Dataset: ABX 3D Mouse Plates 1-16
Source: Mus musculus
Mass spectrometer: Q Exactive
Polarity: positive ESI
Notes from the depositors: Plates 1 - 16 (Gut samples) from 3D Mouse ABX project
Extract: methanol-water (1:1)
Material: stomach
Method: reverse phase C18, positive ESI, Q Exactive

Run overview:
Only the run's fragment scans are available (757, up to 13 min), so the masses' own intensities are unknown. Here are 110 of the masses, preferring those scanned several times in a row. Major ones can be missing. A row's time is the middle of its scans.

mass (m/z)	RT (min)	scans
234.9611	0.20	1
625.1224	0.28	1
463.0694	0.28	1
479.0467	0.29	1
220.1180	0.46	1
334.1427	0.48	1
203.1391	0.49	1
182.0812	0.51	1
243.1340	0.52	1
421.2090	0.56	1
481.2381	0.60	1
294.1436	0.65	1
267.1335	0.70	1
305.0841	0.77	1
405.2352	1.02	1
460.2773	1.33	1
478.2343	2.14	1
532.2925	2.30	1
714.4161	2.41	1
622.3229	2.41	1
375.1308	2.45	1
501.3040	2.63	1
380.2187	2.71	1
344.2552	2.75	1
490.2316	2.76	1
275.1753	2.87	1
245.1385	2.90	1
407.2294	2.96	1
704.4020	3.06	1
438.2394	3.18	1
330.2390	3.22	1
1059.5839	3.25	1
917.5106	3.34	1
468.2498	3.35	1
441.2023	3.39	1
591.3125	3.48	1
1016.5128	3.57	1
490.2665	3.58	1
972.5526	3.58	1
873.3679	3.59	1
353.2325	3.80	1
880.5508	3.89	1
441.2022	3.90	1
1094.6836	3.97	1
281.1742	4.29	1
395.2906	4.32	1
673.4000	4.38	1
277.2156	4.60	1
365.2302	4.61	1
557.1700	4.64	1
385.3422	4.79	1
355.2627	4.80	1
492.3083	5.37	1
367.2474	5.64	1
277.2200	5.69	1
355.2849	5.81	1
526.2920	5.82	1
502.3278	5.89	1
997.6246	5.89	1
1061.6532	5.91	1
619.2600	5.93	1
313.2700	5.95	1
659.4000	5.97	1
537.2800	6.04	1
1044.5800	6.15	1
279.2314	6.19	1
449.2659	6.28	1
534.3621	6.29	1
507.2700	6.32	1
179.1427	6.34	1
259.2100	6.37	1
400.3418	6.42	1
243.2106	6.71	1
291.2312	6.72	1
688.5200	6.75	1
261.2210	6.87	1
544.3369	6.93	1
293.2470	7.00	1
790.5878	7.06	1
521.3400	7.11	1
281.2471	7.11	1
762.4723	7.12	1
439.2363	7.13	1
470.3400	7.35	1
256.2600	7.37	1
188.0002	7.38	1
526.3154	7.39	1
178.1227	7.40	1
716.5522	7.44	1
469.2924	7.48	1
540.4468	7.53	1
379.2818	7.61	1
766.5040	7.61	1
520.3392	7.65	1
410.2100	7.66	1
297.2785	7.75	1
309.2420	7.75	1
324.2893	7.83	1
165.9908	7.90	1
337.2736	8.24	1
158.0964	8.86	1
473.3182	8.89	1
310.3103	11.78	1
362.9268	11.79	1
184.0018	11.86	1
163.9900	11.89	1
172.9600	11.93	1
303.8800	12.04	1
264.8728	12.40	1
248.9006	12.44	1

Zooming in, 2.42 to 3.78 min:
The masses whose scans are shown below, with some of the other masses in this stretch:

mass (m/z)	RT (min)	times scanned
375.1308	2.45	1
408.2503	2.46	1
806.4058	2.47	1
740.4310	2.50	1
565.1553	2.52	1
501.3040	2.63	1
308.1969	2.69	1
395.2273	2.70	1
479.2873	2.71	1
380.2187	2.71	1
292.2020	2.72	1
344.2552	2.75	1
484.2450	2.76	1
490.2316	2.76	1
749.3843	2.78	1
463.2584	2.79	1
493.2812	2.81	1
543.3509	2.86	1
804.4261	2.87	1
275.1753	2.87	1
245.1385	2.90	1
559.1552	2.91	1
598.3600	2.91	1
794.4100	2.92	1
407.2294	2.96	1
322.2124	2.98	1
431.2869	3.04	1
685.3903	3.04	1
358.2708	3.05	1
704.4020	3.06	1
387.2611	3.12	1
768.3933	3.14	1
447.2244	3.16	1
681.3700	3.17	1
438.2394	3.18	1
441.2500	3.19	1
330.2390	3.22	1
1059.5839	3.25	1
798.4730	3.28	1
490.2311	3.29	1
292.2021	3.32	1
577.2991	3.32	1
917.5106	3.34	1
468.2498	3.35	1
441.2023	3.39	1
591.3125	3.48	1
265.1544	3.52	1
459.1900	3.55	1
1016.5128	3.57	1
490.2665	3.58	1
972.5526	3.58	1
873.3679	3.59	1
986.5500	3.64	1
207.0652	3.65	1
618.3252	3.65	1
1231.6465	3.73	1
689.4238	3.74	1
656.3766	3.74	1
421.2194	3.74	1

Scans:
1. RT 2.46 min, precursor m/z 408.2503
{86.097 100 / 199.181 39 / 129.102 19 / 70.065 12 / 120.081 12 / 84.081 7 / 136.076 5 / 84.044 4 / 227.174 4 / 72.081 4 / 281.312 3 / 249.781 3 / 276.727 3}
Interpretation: Tentatively Leu-Ile-Tyr, CCC(C)C(NC(=O)C(N)CC(C)C)C(=O)NC(Cc1ccc(O)cc1)C(=O)O or a related isomer (C21H33N3O5, [M+H]+).
Chance of each structure for C21H33N3O5 [M+H]+:
Leu-Ile-Tyr, CCC(C)C(NC(=O)C(N)CC(C)C)C(=O)NC(Cc1ccc(O)cc1)C(=O)O, p=0.05
Leu-Leu-Tyr, CC(C)CC(N)C(=O)NC(CC(C)C)C(=O)NC(Cc1ccc(O)cc1)C(=O)O, p=0.05
Ile-Ile-Tyr, CCC(C)C(N)C(=O)NC(C(=O)NC(Cc1ccc(O)cc1)C(=O)O)C(C)CC, p=0.03
Ile-Leu-Tyr, CCC(C)C(N)C(=O)NC(CC(C)C)C(=O)NC(Cc1ccc(O)cc1)C(=O)O, p=0.03
not listed, p=0.84
Peak formulas, by exact mass:
70.065 = C4H8N+
84.044 = C4H6NO+
84.081 = C5H10N+
86.097 = C5H12N+
120.081 = C8H10N+
129.102 = C6H13N2O+
136.076 = C8H10NO+
199.181 = C11H23N2O+

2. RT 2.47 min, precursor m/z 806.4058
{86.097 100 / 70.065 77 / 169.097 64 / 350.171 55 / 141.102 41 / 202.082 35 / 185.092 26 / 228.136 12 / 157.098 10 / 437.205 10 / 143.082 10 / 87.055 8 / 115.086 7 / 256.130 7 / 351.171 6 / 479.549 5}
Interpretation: Tentative composition C36H56N9O12+.
Peak formulas, by exact mass:
70.065 = C4H8N+
86.097 = C5H12N+
87.055 = C3H7N2O+
115.086 = C5H11N2O+
141.102 = C7H13N2O+
143.082 = C6H11N2O2+
157.098 = C7H13N2O2+
169.097 = C8H13N2O2+
185.092 = C8H13N2O3+
202.082 = C7H12N3O4+
350.171 = C17H24N3O5+
351.171 = C21H23N2O3+

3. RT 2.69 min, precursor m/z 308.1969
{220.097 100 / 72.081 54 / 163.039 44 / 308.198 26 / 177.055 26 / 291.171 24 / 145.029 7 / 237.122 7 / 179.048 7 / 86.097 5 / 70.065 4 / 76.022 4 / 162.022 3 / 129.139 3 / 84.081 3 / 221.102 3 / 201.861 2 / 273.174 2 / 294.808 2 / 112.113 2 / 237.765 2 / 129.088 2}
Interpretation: Tentatively N-caffeoylspermidine, NCCCCNCCCNC(=O)C=Cc1ccc(O)c(O)c1 (C16H25N3O3, [M+H]+).
Chance of each structure for C16H25N3O3 [M+H]+:
N-caffeoylspermidine, NCCCCNCCCNC(=O)C=Cc1ccc(O)c(O)c1, p=0.54
NCCCNCCCCNC(=O)C=Cc1ccc(O)c(O)c1 (in silico), p=0.04
not listed, p=0.42
Peak formulas, by exact mass:
70.065 = C4H8N+
72.081 = C4H10N+
86.097 = C5H12N+
145.029 = C9H5O2+
163.039 = C9H7O3+
177.055 = C10H9O3+
220.097 = C12H14NO3+
291.171 = C16H23N2O3+
308.198 = C16H26N3O3+ precursor

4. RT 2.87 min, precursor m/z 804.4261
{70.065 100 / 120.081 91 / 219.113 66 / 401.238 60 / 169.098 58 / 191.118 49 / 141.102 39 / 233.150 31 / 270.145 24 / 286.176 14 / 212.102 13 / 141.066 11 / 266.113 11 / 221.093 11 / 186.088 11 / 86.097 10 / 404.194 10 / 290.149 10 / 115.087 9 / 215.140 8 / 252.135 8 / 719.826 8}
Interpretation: Tentative composition C37H58N9O11+. This scan alone may not settle the call.
Peak formulas, by exact mass:
70.065 = C4H8N+
86.097 = C5H12N+
115.087 = C5H11N2O+
120.081 = C8H10N+
141.066 = C6H9N2O2+
141.102 = C7H13N2O+
169.098 = C8H13N2O2+
186.088 = C7H12N3O3+
191.118 = C11H15N2O+
212.102 = C9H14N3O3+
215.140 = C10H19N2O3+
219.113 = C12H15N2O2+
221.093 = C11H13N2O3+
233.150 = C10H21N2O4+
252.135 = C12H18N3O3+
266.113 = C12H16N3O4+
286.176 = C13H24N3O4+

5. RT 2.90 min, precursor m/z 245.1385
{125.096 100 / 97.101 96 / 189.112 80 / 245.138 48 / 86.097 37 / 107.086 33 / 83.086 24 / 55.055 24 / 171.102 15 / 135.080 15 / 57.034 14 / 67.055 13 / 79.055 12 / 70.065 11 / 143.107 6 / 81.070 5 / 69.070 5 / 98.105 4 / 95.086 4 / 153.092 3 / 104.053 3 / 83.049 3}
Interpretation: Neutral losses: C6H10O5 to 83.086. Small ions: 171.102 C9H15O3+, 143.107 C8H15O2+, 125.096 C8H13O+, 107.086 C8H11+, 97.101 C7H13+, 86.097 C5H12N+, 83.086 C6H11+, 81.070 C6H9+, 79.055 C6H7+, 70.065 C4H8N+, 67.055 C5H7+, 57.034 C3H5O+, 55.055 C4H7+. Commonly read as 86.097 (leucine or isoleucine immonium), though other structures fit.

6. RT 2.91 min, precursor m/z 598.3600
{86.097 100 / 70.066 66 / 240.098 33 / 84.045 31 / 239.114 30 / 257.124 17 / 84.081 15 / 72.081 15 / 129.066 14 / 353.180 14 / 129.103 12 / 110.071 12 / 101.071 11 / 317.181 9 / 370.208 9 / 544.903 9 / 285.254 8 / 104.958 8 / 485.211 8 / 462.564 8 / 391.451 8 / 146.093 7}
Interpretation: Small ions: 146.093 C5H12N3O2+, 129.103 C6H13N2O+, 129.066 C5H9N2O2+, 110.071 C5H8N3+, 101.071 C4H9N2O+, 86.097 C5H12N+, 84.081 C5H10N+, 84.045 C4H6NO+, 72.081 C4H10N+, 70.066 C4H8N+. Commonly read as 86.097 (leucine or isoleucine immonium), 84.081 (lysine or pipecolate immonium), 84.045 (glutamate or glutamine fragment), though other structures fit. Candidate ion formulas, none certain: C32H48N5O6+ 0.10.

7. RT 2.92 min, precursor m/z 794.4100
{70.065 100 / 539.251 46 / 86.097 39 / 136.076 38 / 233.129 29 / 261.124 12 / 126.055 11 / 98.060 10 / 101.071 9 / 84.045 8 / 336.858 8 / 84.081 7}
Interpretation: Small ions: 136.076 C8H10NO+, 126.055 C6H8NO2+, 101.071 C4H9N2O+, 98.060 C5H8NO+, 86.097 C5H12N+, 84.081 C5H10N+, 84.045 C4H6NO+, 70.065 C4H8N+. Commonly read as 136.076 (tyrosine immonium), 86.097 (leucine or isoleucine immonium), 70.065 (proline immonium), though other structures fit.

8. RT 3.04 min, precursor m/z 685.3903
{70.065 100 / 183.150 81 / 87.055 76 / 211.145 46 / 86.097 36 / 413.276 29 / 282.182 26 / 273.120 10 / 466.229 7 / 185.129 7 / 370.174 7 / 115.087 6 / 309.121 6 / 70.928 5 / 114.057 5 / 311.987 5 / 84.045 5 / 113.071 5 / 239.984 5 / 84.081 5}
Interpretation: Small ions: 115.087 C5H11N2O+, 113.071 C5H9N2O+, 87.055 C3H7N2O+, 86.097 C5H12N+, 84.045 C4H6NO+, 70.065 C4H8N+. Commonly read as 86.097 (leucine or isoleucine immonium), 70.065 (proline immonium), though other structures fit. Candidate ion formulas, none certain: C34H57N2O12+ 0.11.

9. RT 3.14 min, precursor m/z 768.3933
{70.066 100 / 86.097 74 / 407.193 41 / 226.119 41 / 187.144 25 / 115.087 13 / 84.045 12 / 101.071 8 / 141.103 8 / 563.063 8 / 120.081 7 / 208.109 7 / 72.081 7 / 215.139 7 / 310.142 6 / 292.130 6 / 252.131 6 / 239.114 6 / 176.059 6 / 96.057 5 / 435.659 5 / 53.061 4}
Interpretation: Small ions: 141.103 C7H13N2O+, 120.081 C8H10N+, 115.087 C5H11N2O+, 101.071 C4H9N2O+, 86.097 C5H12N+, 84.045 C4H6NO+, 72.081 C4H10N+, 70.066 C4H8N+. Commonly read as 86.097 (leucine or isoleucine immonium), 70.066 (proline immonium), though other structures fit.

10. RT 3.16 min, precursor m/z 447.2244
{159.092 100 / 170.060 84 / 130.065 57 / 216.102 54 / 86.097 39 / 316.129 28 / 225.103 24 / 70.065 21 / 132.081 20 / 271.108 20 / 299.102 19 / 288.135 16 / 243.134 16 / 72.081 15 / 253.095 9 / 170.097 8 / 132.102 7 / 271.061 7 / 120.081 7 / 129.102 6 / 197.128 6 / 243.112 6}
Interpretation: Tentatively CCC(C)C(NC(=O)C(CCC(=O)O)NC(=O)C(N)Cc1c[nH]c2ccccc12)C(=O)O or a related isomer (C22H30N4O6, [M+H]+).
Chance of each structure for C22H30N4O6 [M+H]+:
CCC(C)C(NC(=O)C(CCC(=O)O)NC(=O)C(N)Cc1c[nH]c2ccccc12)C(=O)O, p=0.25
CC(C)CC(NC(=O)C(CCC(=O)O)NC(=O)C(N)Cc1c[nH]c2ccccc12)C(=O)O, p=0.06
not listed, p=0.69
Peak formulas, by exact mass:
70.065 = C4H8N+
72.081 = C4H10N+
86.097 = C5H12N+
120.081 = C8H10N+
129.102 = C6H13N2O+
130.065 = C9H8N+
132.081 = C9H10N+
132.102 = C6H14NO2+
159.092 = C10H11N2+
170.060 = C11H8NO+
170.097 = C12H12N+
197.128 = C10H17N2O2+
216.102 = C13H14NO2+
225.103 = C14H13N2O+
243.112 = C14H15N2O2+
243.134 = C11H19N2O4+
271.061 = C15H11O5+
271.108 = C15H15N2O3+
288.135 = C15H18N3O3+
299.102 = C16H15N2O4+
316.129 = C16H18N3O4+

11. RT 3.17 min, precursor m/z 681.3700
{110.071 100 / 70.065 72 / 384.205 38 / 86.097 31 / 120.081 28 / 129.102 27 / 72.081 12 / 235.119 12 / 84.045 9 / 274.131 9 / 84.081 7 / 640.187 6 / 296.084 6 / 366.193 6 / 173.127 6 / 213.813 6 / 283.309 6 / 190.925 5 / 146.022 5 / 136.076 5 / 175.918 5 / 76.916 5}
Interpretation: Small ions: 136.076 C8H10NO+, 129.102 C6H13N2O+, 120.081 C8H10N+, 110.071 C5H8N3+, 86.097 C5H12N+, 84.081 C5H10N+, 84.045 C4H6NO+, 72.081 C4H10N+, 70.065 C4H8N+. Commonly read as 120.081 (phenylalanine immonium), 110.071 (histidine immonium), 86.097 (leucine or isoleucine immonium), though other structures fit.

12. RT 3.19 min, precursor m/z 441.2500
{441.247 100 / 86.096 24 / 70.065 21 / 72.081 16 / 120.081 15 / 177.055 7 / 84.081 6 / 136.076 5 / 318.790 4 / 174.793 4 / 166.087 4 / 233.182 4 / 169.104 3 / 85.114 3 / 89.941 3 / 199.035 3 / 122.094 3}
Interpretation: Small ions: 136.076 C8H10NO+, 120.081 C8H10N+, 86.096 C5H12N+, 84.081 C5H10N+, 72.081 C4H10N+, 70.065 C4H8N+. Commonly read as 136.076 (tyrosine immonium), 120.081 (phenylalanine immonium), 86.096 (leucine or isoleucine immonium), though other structures fit.

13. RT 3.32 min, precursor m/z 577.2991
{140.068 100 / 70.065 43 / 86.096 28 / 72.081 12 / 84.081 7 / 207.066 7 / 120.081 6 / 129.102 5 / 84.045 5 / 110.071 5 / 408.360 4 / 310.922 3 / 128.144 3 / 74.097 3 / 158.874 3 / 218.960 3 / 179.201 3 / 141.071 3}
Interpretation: Small ions: 120.081 C8H10N+, 110.071 C5H8N3+, 86.096 C5H12N+, 84.081 C5H10N+, 84.045 C4H6NO+, 72.081 C4H10N+, 70.065 C4H8N+. Commonly read as 86.096 (leucine or isoleucine immonium), 70.065 (proline immonium), though other structures fit.

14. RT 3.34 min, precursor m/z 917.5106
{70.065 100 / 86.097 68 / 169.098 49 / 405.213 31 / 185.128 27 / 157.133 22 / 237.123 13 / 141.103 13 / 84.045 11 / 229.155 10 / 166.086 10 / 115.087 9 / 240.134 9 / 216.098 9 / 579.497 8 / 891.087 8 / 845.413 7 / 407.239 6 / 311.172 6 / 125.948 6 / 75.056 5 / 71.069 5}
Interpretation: Small ions: 169.098 C8H13N2O2+, 141.103 C7H13N2O+, 115.087 C5H11N2O+, 86.097 C5H12N+, 84.045 C4H6NO+, 70.065 C4H8N+. Commonly read as 86.097 (leucine or isoleucine immonium), 70.065 (proline immonium), though other structures fit.

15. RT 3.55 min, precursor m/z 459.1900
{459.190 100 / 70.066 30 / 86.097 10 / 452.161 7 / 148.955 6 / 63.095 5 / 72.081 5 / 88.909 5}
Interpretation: Small ions: 86.097 C5H12N+, 72.081 C4H10N+, 70.066 C4H8N+. Commonly read as 86.097 (leucine or isoleucine immonium), 70.066 (proline immonium), though other structures fit.

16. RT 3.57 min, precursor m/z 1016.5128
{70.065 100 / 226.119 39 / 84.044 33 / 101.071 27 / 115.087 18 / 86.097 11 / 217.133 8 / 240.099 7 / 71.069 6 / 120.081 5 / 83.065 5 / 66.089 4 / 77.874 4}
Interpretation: Small ions: 120.081 C8H10N+, 115.087 C5H11N2O+, 101.071 C4H9N2O+, 86.097 C5H12N+, 84.044 C4H6NO+, 70.065 C4H8N+. Commonly read as 84.044 (glutamate or glutamine fragment), 70.065 (proline immonium), though other structures fit.

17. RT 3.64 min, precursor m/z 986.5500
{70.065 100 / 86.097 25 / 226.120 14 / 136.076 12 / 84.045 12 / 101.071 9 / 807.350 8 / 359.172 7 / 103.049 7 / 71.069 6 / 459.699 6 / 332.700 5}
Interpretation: Small ions: 101.071 C4H9N2O+, 86.097 C5H12N+, 84.045 C4H6NO+, 70.065 C4H8N+. Commonly read as 86.097 (leucine or isoleucine immonium), 70.065 (proline immonium), though other structures fit.

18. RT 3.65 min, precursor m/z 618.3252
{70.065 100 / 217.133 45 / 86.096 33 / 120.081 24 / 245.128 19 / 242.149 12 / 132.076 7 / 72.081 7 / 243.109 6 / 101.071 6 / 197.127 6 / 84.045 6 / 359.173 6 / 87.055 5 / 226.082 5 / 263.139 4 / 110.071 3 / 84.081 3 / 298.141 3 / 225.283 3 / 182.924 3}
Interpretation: Likely formula C29H43N7O8 ([M+H]+, ion C29H44N7O8+).
Peak formulas, by exact mass:
70.065 = C4H8N+
72.081 = C4H10N+
84.045 = C4H6NO+
86.096 = C5H12N+
87.055 = C3H7N2O+
101.071 = C4H9N2O+
120.081 = C8H10N+
132.076 = C4H10N3O2+
217.133 = C13H17N2O+
226.082 = C9H12N3O4+
242.149 = C9H18N6O2+•
245.128 = C14H17N2O2+
263.139 = C14H19N2O3+

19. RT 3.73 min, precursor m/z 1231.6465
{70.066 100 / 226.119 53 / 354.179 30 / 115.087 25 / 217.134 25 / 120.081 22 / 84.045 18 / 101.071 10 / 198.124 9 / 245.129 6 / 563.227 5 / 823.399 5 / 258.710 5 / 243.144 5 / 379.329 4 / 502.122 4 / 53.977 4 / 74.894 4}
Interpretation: Small ions: 120.081 C8H10N+, 115.087 C5H11N2O+, 101.071 C4H9N2O+, 84.045 C4H6NO+, 70.066 C4H8N+. Commonly read as 120.081 (phenylalanine immonium), 84.045 (glutamate or glutamine fragment), 70.066 (proline immonium), though other structures fit.

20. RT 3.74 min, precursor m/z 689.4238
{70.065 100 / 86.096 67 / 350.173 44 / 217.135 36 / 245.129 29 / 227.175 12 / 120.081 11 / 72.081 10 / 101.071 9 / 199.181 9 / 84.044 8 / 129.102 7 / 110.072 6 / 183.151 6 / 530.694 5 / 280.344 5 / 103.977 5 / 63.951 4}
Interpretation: Likely formula C35H56N6O8 ([M+H]+, ion C35H57N6O8+). Class: Polypeptides.
Peak formulas, by exact mass:
70.065 = C4H8N+
72.081 = C4H10N+
84.044 = C4H6NO+
86.096 = C5H12N+
101.071 = C4H9N2O+
110.072 = C5H8N3+
120.081 = C8H10N+
129.102 = C6H13N2O+
199.181 = C11H23N2O+
217.135 = C13H17N2O+
227.175 = C12H23N2O2+
245.129 = C14H17N2O2+

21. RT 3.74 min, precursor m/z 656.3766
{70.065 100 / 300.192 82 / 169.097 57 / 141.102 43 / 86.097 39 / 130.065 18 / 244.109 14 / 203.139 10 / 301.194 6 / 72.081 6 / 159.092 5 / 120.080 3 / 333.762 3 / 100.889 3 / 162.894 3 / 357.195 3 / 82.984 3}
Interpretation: Tentative composition C33H50N7O7+.
Peak formulas, by exact mass:
70.065 = C4H8N+
72.081 = C4H10N+
86.097 = C5H12N+
130.065 = C9H8N+
141.102 = C7H13N2O+
159.092 = C10H11N2+
169.097 = C8H13N2O2+
203.139 = C9H19N2O3+
244.109 = C13H14N3O2+
300.192 = C14H26N3O4+

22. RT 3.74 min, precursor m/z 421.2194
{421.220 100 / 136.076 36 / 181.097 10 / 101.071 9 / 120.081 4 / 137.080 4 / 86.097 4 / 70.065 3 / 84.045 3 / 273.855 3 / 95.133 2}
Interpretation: Small ions: 136.076 C8H10NO+, 120.081 C8H10N+, 101.071 C4H9N2O+, 86.097 C5H12N+, 84.045 C4H6NO+, 70.065 C4H8N+. Commonly read as 136.076 (tyrosine immonium), though other structures fit. Candidate ion formulas, none certain: C19H29N6O5+ 0.21.

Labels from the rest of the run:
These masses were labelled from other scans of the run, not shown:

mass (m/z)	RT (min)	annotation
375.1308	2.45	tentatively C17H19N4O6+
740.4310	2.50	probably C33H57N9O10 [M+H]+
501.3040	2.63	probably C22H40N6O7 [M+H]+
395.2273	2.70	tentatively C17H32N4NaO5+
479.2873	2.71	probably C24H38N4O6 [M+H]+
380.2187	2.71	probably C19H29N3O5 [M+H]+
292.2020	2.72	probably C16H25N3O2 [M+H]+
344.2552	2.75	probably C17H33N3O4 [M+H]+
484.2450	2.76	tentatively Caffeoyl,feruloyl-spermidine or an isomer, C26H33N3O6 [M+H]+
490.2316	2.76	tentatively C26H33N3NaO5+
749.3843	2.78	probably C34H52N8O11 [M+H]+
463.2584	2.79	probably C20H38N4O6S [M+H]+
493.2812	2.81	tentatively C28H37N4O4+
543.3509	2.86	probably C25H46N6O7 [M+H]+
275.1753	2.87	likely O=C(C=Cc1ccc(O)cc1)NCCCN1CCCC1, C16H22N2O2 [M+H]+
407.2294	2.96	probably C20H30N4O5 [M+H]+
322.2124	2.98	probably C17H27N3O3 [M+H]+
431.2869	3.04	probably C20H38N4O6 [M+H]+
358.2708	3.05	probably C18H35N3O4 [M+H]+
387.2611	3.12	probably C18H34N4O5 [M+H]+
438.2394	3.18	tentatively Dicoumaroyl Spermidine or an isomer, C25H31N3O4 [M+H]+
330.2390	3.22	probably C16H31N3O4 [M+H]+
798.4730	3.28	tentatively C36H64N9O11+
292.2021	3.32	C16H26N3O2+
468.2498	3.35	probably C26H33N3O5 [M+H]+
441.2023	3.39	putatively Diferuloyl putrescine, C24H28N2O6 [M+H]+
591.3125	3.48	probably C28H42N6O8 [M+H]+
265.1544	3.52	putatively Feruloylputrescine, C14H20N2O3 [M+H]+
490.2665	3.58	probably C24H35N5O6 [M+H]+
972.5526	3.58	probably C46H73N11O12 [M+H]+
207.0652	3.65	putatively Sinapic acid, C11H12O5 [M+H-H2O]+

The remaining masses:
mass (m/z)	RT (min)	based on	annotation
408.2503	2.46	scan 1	tentatively Leu-Ile-Tyr or an isomer, C21H33N3O5 [M+H]+
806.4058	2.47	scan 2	tentatively C36H56N9O12+
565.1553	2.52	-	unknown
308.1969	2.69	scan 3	tentatively N-caffeoylspermidine, C16H25N3O3 [M+H]+
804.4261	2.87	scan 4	tentatively C37H58N9O11+
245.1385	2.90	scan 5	unknown
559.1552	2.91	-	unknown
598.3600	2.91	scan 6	unknown
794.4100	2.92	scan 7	unknown
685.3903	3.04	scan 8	unknown
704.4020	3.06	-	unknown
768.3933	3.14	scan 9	unknown
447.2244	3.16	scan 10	tentatively CCC(C)C(NC(=O)C(CCC(=O)O)NC(=O)C(N)Cc1c[nH]c2ccccc12)C(=O)O or an isomer, C22H30N4O6 [M+H]+
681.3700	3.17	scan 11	unknown
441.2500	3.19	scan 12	unknown
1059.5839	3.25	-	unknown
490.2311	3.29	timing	probably [M+Na]+ of the molecule that gives 468.2498 (C26H33N3O5)
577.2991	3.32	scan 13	unknown
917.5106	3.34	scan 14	unknown
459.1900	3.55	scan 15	unknown
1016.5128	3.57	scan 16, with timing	probably [M+2Na-H]+ of the molecule that gives 972.5526 (C46H73N11O12)
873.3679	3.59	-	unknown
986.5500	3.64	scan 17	unknown
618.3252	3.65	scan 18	probably C29H43N7O8 [M+H]+
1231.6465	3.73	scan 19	unknown
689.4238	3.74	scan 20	probably C35H56N6O8 [M+H]+
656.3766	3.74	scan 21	tentatively C33H50N7O7+
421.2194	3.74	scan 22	unknown

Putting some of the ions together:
- At 3.35 min, 2 masses probably come from one molecule, C26H33N3O5: 468.2498 [M+H]+ and 490.2311 [M+Na]+.
- At 3.58 min, 2 masses probably come from one molecule, C46H73N11O12: 972.5526 [M+H]+ and 1016.5128 [M+2Na-H]+.